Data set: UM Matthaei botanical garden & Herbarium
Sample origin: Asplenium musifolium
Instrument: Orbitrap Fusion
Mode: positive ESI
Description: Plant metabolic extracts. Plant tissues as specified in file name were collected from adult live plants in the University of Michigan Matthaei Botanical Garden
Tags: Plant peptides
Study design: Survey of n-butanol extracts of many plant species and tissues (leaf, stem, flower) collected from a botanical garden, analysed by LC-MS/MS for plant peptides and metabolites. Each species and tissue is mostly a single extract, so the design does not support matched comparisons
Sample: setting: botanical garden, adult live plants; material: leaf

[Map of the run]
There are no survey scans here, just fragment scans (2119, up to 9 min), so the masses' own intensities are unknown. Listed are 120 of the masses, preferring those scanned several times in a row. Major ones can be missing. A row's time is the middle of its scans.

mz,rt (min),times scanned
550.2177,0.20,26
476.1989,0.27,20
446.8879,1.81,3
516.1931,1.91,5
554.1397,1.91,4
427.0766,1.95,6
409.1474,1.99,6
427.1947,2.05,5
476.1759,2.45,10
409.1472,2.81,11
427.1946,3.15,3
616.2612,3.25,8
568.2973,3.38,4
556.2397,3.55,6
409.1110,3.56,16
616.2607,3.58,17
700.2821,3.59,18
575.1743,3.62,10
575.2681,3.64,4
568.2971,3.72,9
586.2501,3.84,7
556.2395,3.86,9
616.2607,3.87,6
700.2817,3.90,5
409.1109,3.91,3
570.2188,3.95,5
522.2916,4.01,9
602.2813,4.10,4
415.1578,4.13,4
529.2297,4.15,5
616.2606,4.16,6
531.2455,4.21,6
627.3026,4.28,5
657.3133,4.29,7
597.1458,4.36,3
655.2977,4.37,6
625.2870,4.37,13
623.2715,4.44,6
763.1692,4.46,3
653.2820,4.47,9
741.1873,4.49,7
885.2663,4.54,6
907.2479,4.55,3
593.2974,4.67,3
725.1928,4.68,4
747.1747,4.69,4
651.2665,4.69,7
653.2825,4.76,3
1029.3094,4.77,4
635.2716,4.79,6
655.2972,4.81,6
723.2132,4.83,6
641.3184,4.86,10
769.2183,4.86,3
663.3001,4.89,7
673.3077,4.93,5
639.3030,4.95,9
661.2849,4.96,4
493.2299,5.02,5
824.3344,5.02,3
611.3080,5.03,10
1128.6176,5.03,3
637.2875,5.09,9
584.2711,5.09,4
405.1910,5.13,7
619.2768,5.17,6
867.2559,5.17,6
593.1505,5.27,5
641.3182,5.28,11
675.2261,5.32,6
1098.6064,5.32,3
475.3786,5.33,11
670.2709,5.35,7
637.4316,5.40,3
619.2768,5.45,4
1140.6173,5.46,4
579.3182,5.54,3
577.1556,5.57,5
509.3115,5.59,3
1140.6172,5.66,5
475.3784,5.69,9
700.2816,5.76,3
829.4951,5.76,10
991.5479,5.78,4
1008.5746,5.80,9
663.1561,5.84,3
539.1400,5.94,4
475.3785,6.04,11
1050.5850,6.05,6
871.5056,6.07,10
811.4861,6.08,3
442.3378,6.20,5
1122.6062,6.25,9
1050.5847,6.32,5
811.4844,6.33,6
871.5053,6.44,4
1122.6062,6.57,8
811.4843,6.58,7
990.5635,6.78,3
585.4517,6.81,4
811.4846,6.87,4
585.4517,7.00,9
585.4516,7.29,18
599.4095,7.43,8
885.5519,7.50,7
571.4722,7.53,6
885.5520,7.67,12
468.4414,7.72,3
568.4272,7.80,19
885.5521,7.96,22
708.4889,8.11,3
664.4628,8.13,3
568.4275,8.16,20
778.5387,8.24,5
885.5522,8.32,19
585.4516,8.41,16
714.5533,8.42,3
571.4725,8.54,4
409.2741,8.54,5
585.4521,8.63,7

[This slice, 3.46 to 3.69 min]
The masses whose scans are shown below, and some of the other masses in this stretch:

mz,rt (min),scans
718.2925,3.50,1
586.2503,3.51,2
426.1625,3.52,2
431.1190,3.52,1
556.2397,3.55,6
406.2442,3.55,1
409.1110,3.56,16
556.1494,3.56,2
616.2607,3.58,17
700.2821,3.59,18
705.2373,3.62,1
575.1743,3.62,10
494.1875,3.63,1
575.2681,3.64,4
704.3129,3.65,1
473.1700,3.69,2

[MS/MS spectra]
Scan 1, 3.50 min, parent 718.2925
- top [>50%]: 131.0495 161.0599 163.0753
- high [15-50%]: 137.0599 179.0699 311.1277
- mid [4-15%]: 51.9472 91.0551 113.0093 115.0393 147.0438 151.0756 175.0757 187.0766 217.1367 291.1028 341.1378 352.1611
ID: C32H48NO17+; most likely C32H44O17 as [M+NH4]+. No structure assigned. Estimated probability 0.97.
Structure candidates for C32H44O17 [M+NH4]+, most likely first:
0.14 COc1cc(C=CCOC2OC(CO)C(O)C(O)C2O)ccc1OC(CO)C(O)c1ccc(OC2OC(CO)C(O)C(O)C2O)c(OC)c1
0.03 COc1cc(C=CCO)ccc1OC(CO)C(OC1OC(CO)C(O)C(O)C1O)c1ccc(OC2OC(CO)C(O)C(O)C2O)c(OC)c1 (in silico)
0.83 none of these
Assigned peaks:
m/z 91.0551 C7H7+
m/z 115.0393 C5H7O3+
m/z 131.0495 C9H7O+
m/z 137.0599 C8H9O2+
m/z 147.0438 C9H7O2+
m/z 151.0756 C9H11O2+
m/z 161.0599 C10H9O2+
m/z 163.0753 C10H11O2+
m/z 175.0757 C11H11O2+
m/z 179.0699 C10H11O3+
m/z 291.1028 C19H15O3+
m/z 311.1277 C19H19O4+
m/z 341.1378 C20H21O5+
m/z 352.1611 C14H26NO9+

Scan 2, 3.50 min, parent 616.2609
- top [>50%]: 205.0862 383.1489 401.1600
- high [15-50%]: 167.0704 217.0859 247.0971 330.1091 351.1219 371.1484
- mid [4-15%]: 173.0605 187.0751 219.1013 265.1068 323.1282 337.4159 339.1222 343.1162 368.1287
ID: C28H42NO14+; most likely C28H38O14 as [M+NH4]+. No structure assigned. Estimated probability 0.99.
Assigned peaks:
m/z 167.0704 C9H11O3+
m/z 173.0605 C11H9O2+
m/z 187.0751 C12H11O2+
m/z 205.0862 C12H13O3+
m/z 217.0859 C13H13O3+
m/z 219.1013 C13H15O3+
m/z 247.0971 C14H15O4+
m/z 265.1068 C14H17O5+
m/z 323.1282 C20H19O4+
m/z 330.1091 C18H18O6+•

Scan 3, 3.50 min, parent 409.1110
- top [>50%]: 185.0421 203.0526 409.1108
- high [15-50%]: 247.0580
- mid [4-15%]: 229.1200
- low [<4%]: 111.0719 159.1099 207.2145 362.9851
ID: [M+Na]+ of C17H22O10; a weak lead is Sinapoylhexoside, COc1cc(C=CC(=O)OC2OC(CO)C(O)C(O)C2O)cc(OC)c1O or something close to it. Estimated probability 0.62.
Structure candidates for C17H22O10 [M+Na]+, most likely first:
0.12 Sinapoylhexoside, COc1cc(C=CC(=O)OC2OC(CO)C(O)C(O)C2O)cc(OC)c1O
0.07 Sinapic acid O-glucoside, COc1cc(C=CC(=O)O)cc(OC)c1OC1OC(CO)C(O)C(O)C1O
0.81 none of these
Assigned peaks:
m/z 185.0421 C6H10NaO5+
m/z 203.0526 C6H12NaO6+
m/z 229.1200 C13H18NaO2+ (C4H4O8 lost)
m/z 247.0580 C11H12NaO5+ (C6H10O5 lost)
m/z 409.1108 precursor

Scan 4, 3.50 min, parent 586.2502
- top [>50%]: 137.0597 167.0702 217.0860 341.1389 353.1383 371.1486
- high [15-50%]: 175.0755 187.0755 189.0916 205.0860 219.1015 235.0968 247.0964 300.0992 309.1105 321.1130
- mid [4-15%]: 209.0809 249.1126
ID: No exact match. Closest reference: Olivil 4'-O-glucoside, COc1cc(C2OCC(O)(Cc3ccc(OC4OC(CO)C(O)C(O)C4O)c(OC)c3)C2CO)ccc1O ([M+NH4]+ 556.2389), shifted by +30.0106 (+CH2O). That gives C27H36O13 ([M+NH4]+). The formula is firmer than the structure.
Assigned peaks:
m/z 137.0597 C8H9O2+
m/z 167.0702 C9H11O3+
m/z 175.0755 C11H11O2+
m/z 187.0755 C12H11O2+
m/z 189.0916 C12H13O2+
m/z 205.0860 C12H13O3+
m/z 209.0809 C11H13O4+
m/z 217.0860 C13H13O3+
m/z 219.1015 C13H15O3+
m/z 235.0968 C13H15O4+
m/z 247.0964 C14H15O4+
m/z 300.0992 C17H16O5+•
m/z 321.1130 C20H17O4+

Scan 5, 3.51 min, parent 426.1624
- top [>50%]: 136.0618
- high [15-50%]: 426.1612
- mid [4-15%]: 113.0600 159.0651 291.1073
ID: C17H24N5O8+; most likely C17H23N5O8 as [M+H]+. No structure assigned. Estimated probability 0.73.
Assigned peaks:
m/z 113.0600 C6H9O2+
m/z 136.0618 C5H6N5+
m/z 159.0651 C7H11O4+
m/z 291.1073 C12H19O8+ (C5H5N5 lost)
m/z 426.1612 precursor

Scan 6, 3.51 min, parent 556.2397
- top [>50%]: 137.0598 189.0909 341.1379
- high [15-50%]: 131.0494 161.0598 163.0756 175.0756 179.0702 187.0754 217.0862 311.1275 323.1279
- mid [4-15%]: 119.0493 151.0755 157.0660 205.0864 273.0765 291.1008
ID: [M+NH4]+ of C26H34O12; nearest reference COc1cc(C(O)C2COC(c3ccc(OC4OC(CO)C(O)C(O)C4O)c(OC)c3)C2CO)ccc1O, or a close isomer.
Assigned peaks:
m/z 137.0598 C8H9O2+
m/z 163.0756 C10H11O2+
m/z 175.0756 C11H11O2+
m/z 187.0754 C12H11O2+
m/z 189.0909 C12H13O2+
m/z 205.0864 C12H13O3+
m/z 217.0862 C13H13O3+

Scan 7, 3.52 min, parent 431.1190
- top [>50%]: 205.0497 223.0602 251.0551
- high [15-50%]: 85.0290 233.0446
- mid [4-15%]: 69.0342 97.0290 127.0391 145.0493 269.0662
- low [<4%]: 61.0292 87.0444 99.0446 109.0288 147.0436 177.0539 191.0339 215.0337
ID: Ion formula C18H23O12+; adduct and structure open. Estimated probability 0.99.
Assigned peaks:
m/z 69.0342 C4H5O+
m/z 85.0290 C4H5O2+
m/z 97.0290 C5H5O2+
m/z 127.0391 C6H7O3+
m/z 145.0493 C6H9O4+
m/z 205.0497 C11H9O4+
m/z 223.0602 C11H11O5+
m/z 233.0446 C12H9O5+ (C6H14O7 lost)
m/z 251.0551 C12H11O6+ (C6H12O6 lost)
m/z 269.0662 C12H13O7+ (C6H10O5 lost)

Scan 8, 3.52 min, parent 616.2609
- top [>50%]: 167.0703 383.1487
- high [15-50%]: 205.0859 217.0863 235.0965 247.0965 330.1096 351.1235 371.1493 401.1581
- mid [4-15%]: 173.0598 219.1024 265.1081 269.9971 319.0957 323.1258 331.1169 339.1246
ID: C28H42NO14+; most likely C28H38O14 as [M+NH4]+. No structure assigned. Estimated probability 0.99. Likely class: Lignan glycosides.
Assigned peaks:
m/z 167.0703 C9H11O3+
m/z 173.0598 C11H9O2+
m/z 205.0859 C12H13O3+
m/z 217.0863 C13H13O3+
m/z 219.1024 C13H15O3+
m/z 235.0965 C13H15O4+
m/z 247.0965 C14H15O4+
m/z 265.1081 C14H17O5+
m/z 330.1096 C18H18O6+•

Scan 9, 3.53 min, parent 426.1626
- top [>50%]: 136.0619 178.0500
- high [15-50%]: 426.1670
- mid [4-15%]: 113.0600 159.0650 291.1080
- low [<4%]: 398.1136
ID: C17H24N5O8+; most likely C17H23N5O8 as [M+H]+. No structure assigned. Estimated probability 0.73.
Assigned peaks:
m/z 113.0600 C6H9O2+
m/z 136.0619 C5H6N5+
m/z 159.0650 C7H11O4+
m/z 178.0500 C9H8NO3+
m/z 291.1080 C12H19O8+ (C5H5N5 lost)
m/z 426.1670 precursor

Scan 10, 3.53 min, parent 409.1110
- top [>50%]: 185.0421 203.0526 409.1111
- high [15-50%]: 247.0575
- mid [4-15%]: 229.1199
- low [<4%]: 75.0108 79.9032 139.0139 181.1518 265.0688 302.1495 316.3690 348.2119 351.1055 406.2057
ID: [M+Na]+ of C17H22O10; a weak lead is Sinapoylhexoside, COc1cc(C=CC(=O)OC2OC(CO)C(O)C(O)C2O)cc(OC)c1O or something close to it. Estimated probability 0.61.
Structure candidates for C17H22O10 [M+Na]+, most likely first:
0.12 Sinapoylhexoside, COc1cc(C=CC(=O)OC2OC(CO)C(O)C(O)C2O)cc(OC)c1O
0.07 Sinapic acid O-glucoside, COc1cc(C=CC(=O)O)cc(OC)c1OC1OC(CO)C(O)C(O)C1O
0.81 none of these
Assigned peaks:
m/z 185.0421 C6H10NaO5+
m/z 203.0526 C6H12NaO6+
m/z 229.1199 C13H18NaO2+ (C4H4O8 lost)
m/z 247.0575 C11H12NaO5+ (C6H10O5 lost)
m/z 265.0688 C11H14NaO6+ (C6H8O4 lost)
m/z 409.1111 precursor

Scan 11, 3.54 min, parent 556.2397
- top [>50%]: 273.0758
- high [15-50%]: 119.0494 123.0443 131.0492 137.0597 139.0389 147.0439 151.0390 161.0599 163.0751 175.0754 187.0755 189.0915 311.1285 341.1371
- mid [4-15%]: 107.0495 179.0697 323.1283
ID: [M+NH4]+ of C26H34O12; a weak lead is COc1cc(C(OC2OC(CO)C(O)C(O)C2O)C(CO)Oc2ccc(C=CCO)cc2OC)ccc1O or something close to it. Estimated probability 0.51.
Assigned peaks:
m/z 107.0495 C7H7O+
m/z 119.0494 C8H7O+
m/z 123.0443 C7H7O2+
m/z 131.0492 C9H7O+
m/z 137.0597 C8H9O2+
m/z 139.0389 C7H7O3+
m/z 147.0439 C9H7O2+
m/z 151.0390 C8H7O3+
m/z 161.0599 C10H9O2+
m/z 163.0751 C10H11O2+
m/z 175.0754 C11H11O2+
m/z 179.0697 C10H11O3+
m/z 187.0755 C12H11O2+
m/z 189.0915 C12H13O2+
m/z 273.0758 C15H13O5+

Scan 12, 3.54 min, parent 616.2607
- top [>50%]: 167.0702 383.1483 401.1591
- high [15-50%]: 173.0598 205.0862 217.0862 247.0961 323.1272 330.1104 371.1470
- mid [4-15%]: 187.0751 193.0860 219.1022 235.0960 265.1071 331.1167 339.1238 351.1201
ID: C28H42NO14+; most likely C28H38O14 as [M+NH4]+. No structure assigned. Estimated probability 0.99.
Assigned peaks:
m/z 167.0702 C9H11O3+
m/z 173.0598 C11H9O2+
m/z 187.0751 C12H11O2+
m/z 193.0860 C11H13O3+
m/z 205.0862 C12H13O3+
m/z 217.0862 C13H13O3+
m/z 219.1022 C13H15O3+
m/z 235.0960 C13H15O4+
m/z 247.0961 C14H15O4+
m/z 265.1071 C14H17O5+
m/z 323.1272 C20H19O4+
m/z 330.1104 C18H18O6+•

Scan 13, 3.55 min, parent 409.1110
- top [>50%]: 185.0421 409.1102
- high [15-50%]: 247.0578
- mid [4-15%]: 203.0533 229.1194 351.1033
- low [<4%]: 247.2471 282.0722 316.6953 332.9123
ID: [M+Na]+ of C17H22O10; a weak lead is Sinapoylhexoside, COc1cc(C=CC(=O)OC2OC(CO)C(O)C(O)C2O)cc(OC)c1O or something close to it. Estimated probability 0.63.
Structure candidates for C17H22O10 [M+Na]+, most likely first:
0.12 Sinapoylhexoside, COc1cc(C=CC(=O)OC2OC(CO)C(O)C(O)C2O)cc(OC)c1O
0.07 Sinapic acid O-glucoside, COc1cc(C=CC(=O)O)cc(OC)c1OC1OC(CO)C(O)C(O)C1O
0.81 none of these
Assigned peaks:
m/z 185.0421 C6H10NaO5+
m/z 203.0533 C6H12NaO6+
m/z 229.1194 C13H18NaO2+ (C4H4O8 lost)
m/z 247.0578 C11H12NaO5+ (C6H10O5 lost)
m/z 409.1102 precursor

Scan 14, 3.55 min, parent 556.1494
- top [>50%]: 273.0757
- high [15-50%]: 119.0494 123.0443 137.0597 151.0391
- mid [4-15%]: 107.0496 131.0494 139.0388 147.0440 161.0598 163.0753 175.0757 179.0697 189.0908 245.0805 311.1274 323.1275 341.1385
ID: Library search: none. Tentative formulas, best first: C24H30NO12S+ 0.13. By mass alone: 139.0388 C7H7O3+, 137.0597 C8H9O2+, 123.0443 C7H7O2+, 107.0496 C7H7O+.

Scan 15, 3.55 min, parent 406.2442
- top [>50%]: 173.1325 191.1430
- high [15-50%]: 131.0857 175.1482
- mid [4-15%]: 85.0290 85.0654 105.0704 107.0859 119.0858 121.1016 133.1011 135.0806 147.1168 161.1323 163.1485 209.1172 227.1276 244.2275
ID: C19H36NO8+; most likely C19H32O8 as [M+NH4]+. No structure assigned. Estimated probability 0.96.
Assigned peaks:
m/z 85.0290 C4H5O2+
m/z 85.0654 C5H9O+
m/z 105.0704 C8H9+
m/z 107.0859 C8H11+
m/z 119.0858 C9H11+
m/z 121.1016 C9H13+
m/z 131.0857 C10H11+
m/z 133.1011 C10H13+
m/z 135.0806 C9H11O+
m/z 147.1168 C11H15+
m/z 161.1323 C12H17+
m/z 163.1485 C12H19+
m/z 173.1325 C13H17+
m/z 175.1482 C13H19+
m/z 191.1430 C13H19O+
m/z 209.1172 C12H17O3+
m/z 227.1276 C12H19O4+ (C7H17NO4 lost)
m/z 244.2275 C14H30NO2+ (C5H6O6 lost)

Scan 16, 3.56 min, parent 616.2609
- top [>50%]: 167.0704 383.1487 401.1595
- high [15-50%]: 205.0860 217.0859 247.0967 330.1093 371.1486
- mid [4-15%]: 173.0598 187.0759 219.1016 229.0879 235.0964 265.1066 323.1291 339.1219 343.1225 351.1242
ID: C28H42NO14+; most likely C28H38O14 as [M+NH4]+. No structure assigned. Estimated probability 0.99.
Assigned peaks:
m/z 167.0704 C9H11O3+
m/z 173.0598 C11H9O2+
m/z 187.0759 C12H11O2+
m/z 205.0860 C12H13O3+
m/z 217.0859 C13H13O3+
m/z 219.1016 C13H15O3+
m/z 235.0964 C13H15O4+
m/z 247.0967 C14H15O4+
m/z 265.1066 C14H17O5+
m/z 323.1291 C20H19O4+
m/z 330.1093 C18H18O6+•

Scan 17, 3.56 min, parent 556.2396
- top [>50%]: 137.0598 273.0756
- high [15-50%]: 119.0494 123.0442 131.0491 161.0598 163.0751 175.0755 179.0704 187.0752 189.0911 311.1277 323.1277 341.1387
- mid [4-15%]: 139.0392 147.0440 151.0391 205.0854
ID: [M+NH4]+ of C26H34O12; a weak lead is COc1cc(C(OC2OC(CO)C(O)C(O)C2O)C(CO)Oc2ccc(C=CCO)cc2OC)ccc1O or something close to it. Estimated probability 0.51.
Assigned peaks:
m/z 119.0494 C8H7O+
m/z 123.0442 C7H7O2+
m/z 131.0491 C9H7O+
m/z 137.0598 C8H9O2+
m/z 139.0392 C7H7O3+
m/z 147.0440 C9H7O2+
m/z 151.0391 C8H7O3+
m/z 161.0598 C10H9O2+
m/z 163.0751 C10H11O2+
m/z 175.0755 C11H11O2+
m/z 179.0704 C10H11O3+
m/z 187.0752 C12H11O2+
m/z 189.0911 C12H13O2+
m/z 205.0854 C12H13O3+
m/z 273.0756 C15H13O5+

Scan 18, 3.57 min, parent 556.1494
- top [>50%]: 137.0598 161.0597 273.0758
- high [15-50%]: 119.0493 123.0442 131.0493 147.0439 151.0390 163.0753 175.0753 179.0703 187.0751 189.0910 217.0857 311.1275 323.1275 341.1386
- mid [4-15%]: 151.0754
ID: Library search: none. Tentative formulas, best first: C24H30NO12S+ 0.12. By mass alone: 151.0754 C9H11O2+, 137.0598 C8H9O2+, 123.0442 C7H7O2+.

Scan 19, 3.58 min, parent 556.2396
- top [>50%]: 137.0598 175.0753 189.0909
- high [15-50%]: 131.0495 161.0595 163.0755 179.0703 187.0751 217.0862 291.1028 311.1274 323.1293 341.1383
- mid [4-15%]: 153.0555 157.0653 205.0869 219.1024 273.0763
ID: Level 3: C26H34O12 | [M+NH4]+ | COc1cc(C(O)C2COC(c3ccc(OC4OC(CO)C(O)C(O)C4O)c(OC)c3)C2CO)ccc1O or isomer Ambiguous: COc1ccc(C(OC2OC(CO)C(O)C(O)C2O)C(CO)Oc2ccc(C=CCO)cc2OC)cc1O fits too.
Assigned peaks:
m/z 137.0598 C8H9O2+
m/z 153.0555 C8H9O3+
m/z 157.0653 C11H9O+
m/z 163.0755 C10H11O2+
m/z 175.0753 C11H11O2+
m/z 187.0751 C12H11O2+
m/z 189.0909 C12H13O2+
m/z 205.0869 C12H13O3+
m/z 217.0862 C13H13O3+
m/z 291.1028 C19H15O3+

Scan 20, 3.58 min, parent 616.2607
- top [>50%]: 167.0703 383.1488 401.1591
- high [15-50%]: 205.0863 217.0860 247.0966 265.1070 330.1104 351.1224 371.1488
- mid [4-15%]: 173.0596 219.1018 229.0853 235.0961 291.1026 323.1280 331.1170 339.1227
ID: C28H42NO14+; most likely C28H38O14 as [M+NH4]+. No structure assigned. Estimated probability 0.99. Likely class: Lignan glycosides.
Assigned peaks:
m/z 167.0703 C9H11O3+
m/z 173.0596 C11H9O2+
m/z 205.0863 C12H13O3+
m/z 217.0860 C13H13O3+
m/z 219.1018 C13H15O3+
m/z 229.0853 C14H13O3+
m/z 235.0961 C13H15O4+
m/z 247.0966 C14H15O4+
m/z 265.1070 C14H17O5+
m/z 291.1026 C19H15O3+
m/z 323.1280 C20H19O4+
m/z 330.1104 C18H18O6+•
m/z 331.1170 C18H19O6+

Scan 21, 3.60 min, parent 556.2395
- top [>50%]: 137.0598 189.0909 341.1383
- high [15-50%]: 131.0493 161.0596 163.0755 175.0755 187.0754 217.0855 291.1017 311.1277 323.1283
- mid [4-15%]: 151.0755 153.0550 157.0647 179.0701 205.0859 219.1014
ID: C26H34O12, [M+NH4]+, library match (level 2). SMILES c1cc(C(O)C2COC(c3ccc(OC4OC(CO)C(O)C(O)C4O)c(OC)c3)C2CO)cc(OC)c1O No standard was run, so an isomer is possible.
Assigned peaks:
m/z 137.0598 C8H9O2+
m/z 153.0550 C8H9O3+
m/z 157.0647 C11H9O+
m/z 163.0755 C10H11O2+
m/z 175.0755 C11H11O2+
m/z 187.0754 C12H11O2+
m/z 189.0909 C12H13O2+
m/z 205.0859 C12H13O3+
m/z 217.0855 C13H13O3+
m/z 291.1017 C19H15O3+

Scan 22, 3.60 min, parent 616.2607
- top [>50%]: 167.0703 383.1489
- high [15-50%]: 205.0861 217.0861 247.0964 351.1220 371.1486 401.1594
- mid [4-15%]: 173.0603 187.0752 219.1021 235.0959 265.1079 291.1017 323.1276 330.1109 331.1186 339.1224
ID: C28H42NO14+; most likely C28H38O14 as [M+NH4]+. No structure assigned. Estimated probability 0.99.
Assigned peaks:
m/z 167.0703 C9H11O3+
m/z 173.0603 C11H9O2+
m/z 187.0752 C12H11O2+
m/z 205.0861 C12H13O3+
m/z 217.0861 C13H13O3+
m/z 219.1021 C13H15O3+
m/z 235.0959 C13H15O4+
m/z 247.0964 C14H15O4+
m/z 265.1079 C14H17O5+
m/z 291.1017 C19H15O3+
m/z 323.1276 C20H19O4+
m/z 330.1109 C18H18O6+•
m/z 331.1186 C18H19O6+

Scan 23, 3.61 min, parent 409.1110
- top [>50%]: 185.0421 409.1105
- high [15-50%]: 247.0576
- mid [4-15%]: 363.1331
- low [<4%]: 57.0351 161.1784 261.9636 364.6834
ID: C17H22NaO10+; most likely C17H22O10 as [M+Na]+. No structure assigned. Estimated probability 0.72.
Structure candidates for C17H22O10 [M+Na]+, most likely first:
0.14 COOc1ccc(C=CC(=O)OC2OC(CO)C(O)C(O)C2O)cc1OC
0.05 Sinapic acid O-glucoside, COc1cc(C=CC(=O)O)cc(OC)c1OC1OC(CO)C(O)C(O)C1O
0.04 COC(=O)CCc1cc2c(cc1OC1OC(CO)C(O)C(O)C1O)OCO2
0.03 Sinapoylhexoside, COc1cc(C=CC(=O)OC2OC(CO)C(O)C(O)C2O)cc(OC)c1O
0.74 none of these
Assigned peaks:
m/z 185.0421 C6H10NaO5+
m/z 247.0576 C11H12NaO5+ (C6H10O5 lost)
m/z 409.1105 precursor

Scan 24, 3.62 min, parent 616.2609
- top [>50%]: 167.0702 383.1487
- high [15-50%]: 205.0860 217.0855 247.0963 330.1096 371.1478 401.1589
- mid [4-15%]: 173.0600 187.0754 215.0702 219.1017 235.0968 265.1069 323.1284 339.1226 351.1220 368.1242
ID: C28H42NO14+; most likely C28H38O14 as [M+NH4]+. No structure assigned. Estimated probability 0.99.
Assigned peaks:
m/z 167.0702 C9H11O3+
m/z 173.0600 C11H9O2+
m/z 187.0754 C12H11O2+
m/z 205.0860 C12H13O3+
m/z 215.0702 C13H11O3+
m/z 217.0855 C13H13O3+
m/z 219.1017 C13H15O3+
m/z 235.0968 C13H15O4+
m/z 247.0963 C14H15O4+
m/z 265.1069 C14H17O5+
m/z 323.1284 C20H19O4+
m/z 330.1096 C18H18O6+•

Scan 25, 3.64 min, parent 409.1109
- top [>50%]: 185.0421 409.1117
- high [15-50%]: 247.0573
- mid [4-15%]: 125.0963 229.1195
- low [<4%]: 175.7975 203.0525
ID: [M+Na]+ of C17H22O10; a weak lead is Sinapoylhexoside, COc1cc(C=CC(=O)OC2OC(CO)C(O)C(O)C2O)cc(OC)c1O or something close to it. Estimated probability 0.64.
Structure candidates for C17H22O10 [M+Na]+, most likely first:
0.13 Sinapoylhexoside, COc1cc(C=CC(=O)OC2OC(CO)C(O)C(O)C2O)cc(OC)c1O
0.07 Sinapic acid O-glucoside, COc1cc(C=CC(=O)O)cc(OC)c1OC1OC(CO)C(O)C(O)C1O
0.80 none of these
Assigned peaks:
m/z 125.0963 C8H13O+
m/z 185.0421 C6H10NaO5+
m/z 203.0525 C6H12NaO6+
m/z 229.1195 C13H18NaO2+ (C4H4O8 lost)
m/z 247.0573 C11H12NaO5+ (C6H10O5 lost)
m/z 409.1117 precursor

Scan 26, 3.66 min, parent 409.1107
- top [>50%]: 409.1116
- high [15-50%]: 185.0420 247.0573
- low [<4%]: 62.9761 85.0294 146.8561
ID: C17H22NaO10+; most likely C17H22O10 as [M+Na]+. No structure assigned. Estimated probability 0.97.
Structure candidates for C17H22O10 [M+Na]+, most likely first:
0.06 Sinapoylhexoside, COc1cc(C=CC(=O)OC2OC(CO)C(O)C(O)C2O)cc(OC)c1O
0.05 Sinapic acid O-glucoside, COc1cc(C=CC(=O)O)cc(OC)c1OC1OC(CO)C(O)C(O)C1O
0.89 none of these
Assigned peaks:
m/z 185.0420 C6H10NaO5+
m/z 247.0573 C11H12NaO5+ (C6H10O5 lost)
m/z 409.1116 precursor

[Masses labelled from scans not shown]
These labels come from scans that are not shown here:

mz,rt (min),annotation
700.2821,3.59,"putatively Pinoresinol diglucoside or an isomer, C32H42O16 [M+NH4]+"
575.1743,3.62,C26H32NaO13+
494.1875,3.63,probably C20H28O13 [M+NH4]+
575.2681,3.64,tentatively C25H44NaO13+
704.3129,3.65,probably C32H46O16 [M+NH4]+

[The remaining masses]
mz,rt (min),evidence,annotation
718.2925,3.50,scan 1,probably C32H44O17 [M+NH4]+
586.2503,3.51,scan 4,probably C27H36O13 [M+NH4]+
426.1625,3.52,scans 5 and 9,probably C17H23N5O8 [M+H]+
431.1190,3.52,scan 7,C18H23O12+
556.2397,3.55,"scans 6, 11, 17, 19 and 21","putatively COc1cc(C(O)C2COC(c3ccc(OC4OC(CO)C(O)C(O)C4O)c(OC)c3)C2CO)ccc1O or an isomer, C26H34O12 [M+NH4]+"
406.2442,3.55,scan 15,probably C19H32O8 [M+NH4]+
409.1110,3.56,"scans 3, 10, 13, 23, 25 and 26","tentatively Sinapoylhexoside or an isomer, C17H22O10 [M+Na]+"
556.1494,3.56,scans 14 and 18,no label
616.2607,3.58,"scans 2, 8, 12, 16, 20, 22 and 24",probably C28H38O14 [M+NH4]+
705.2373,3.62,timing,probably [M+Na]+ of the molecule that gives 700.2821 (putatively Pinoresinol diglucoside or an isomer)
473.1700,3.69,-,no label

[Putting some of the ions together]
- At 3.59 min, 2 masses probably come from one molecule, putatively Pinoresinol diglucoside or an isomer (C32H42O16): 700.2821 [M+NH4]+ and 705.2373 [M+Na]+.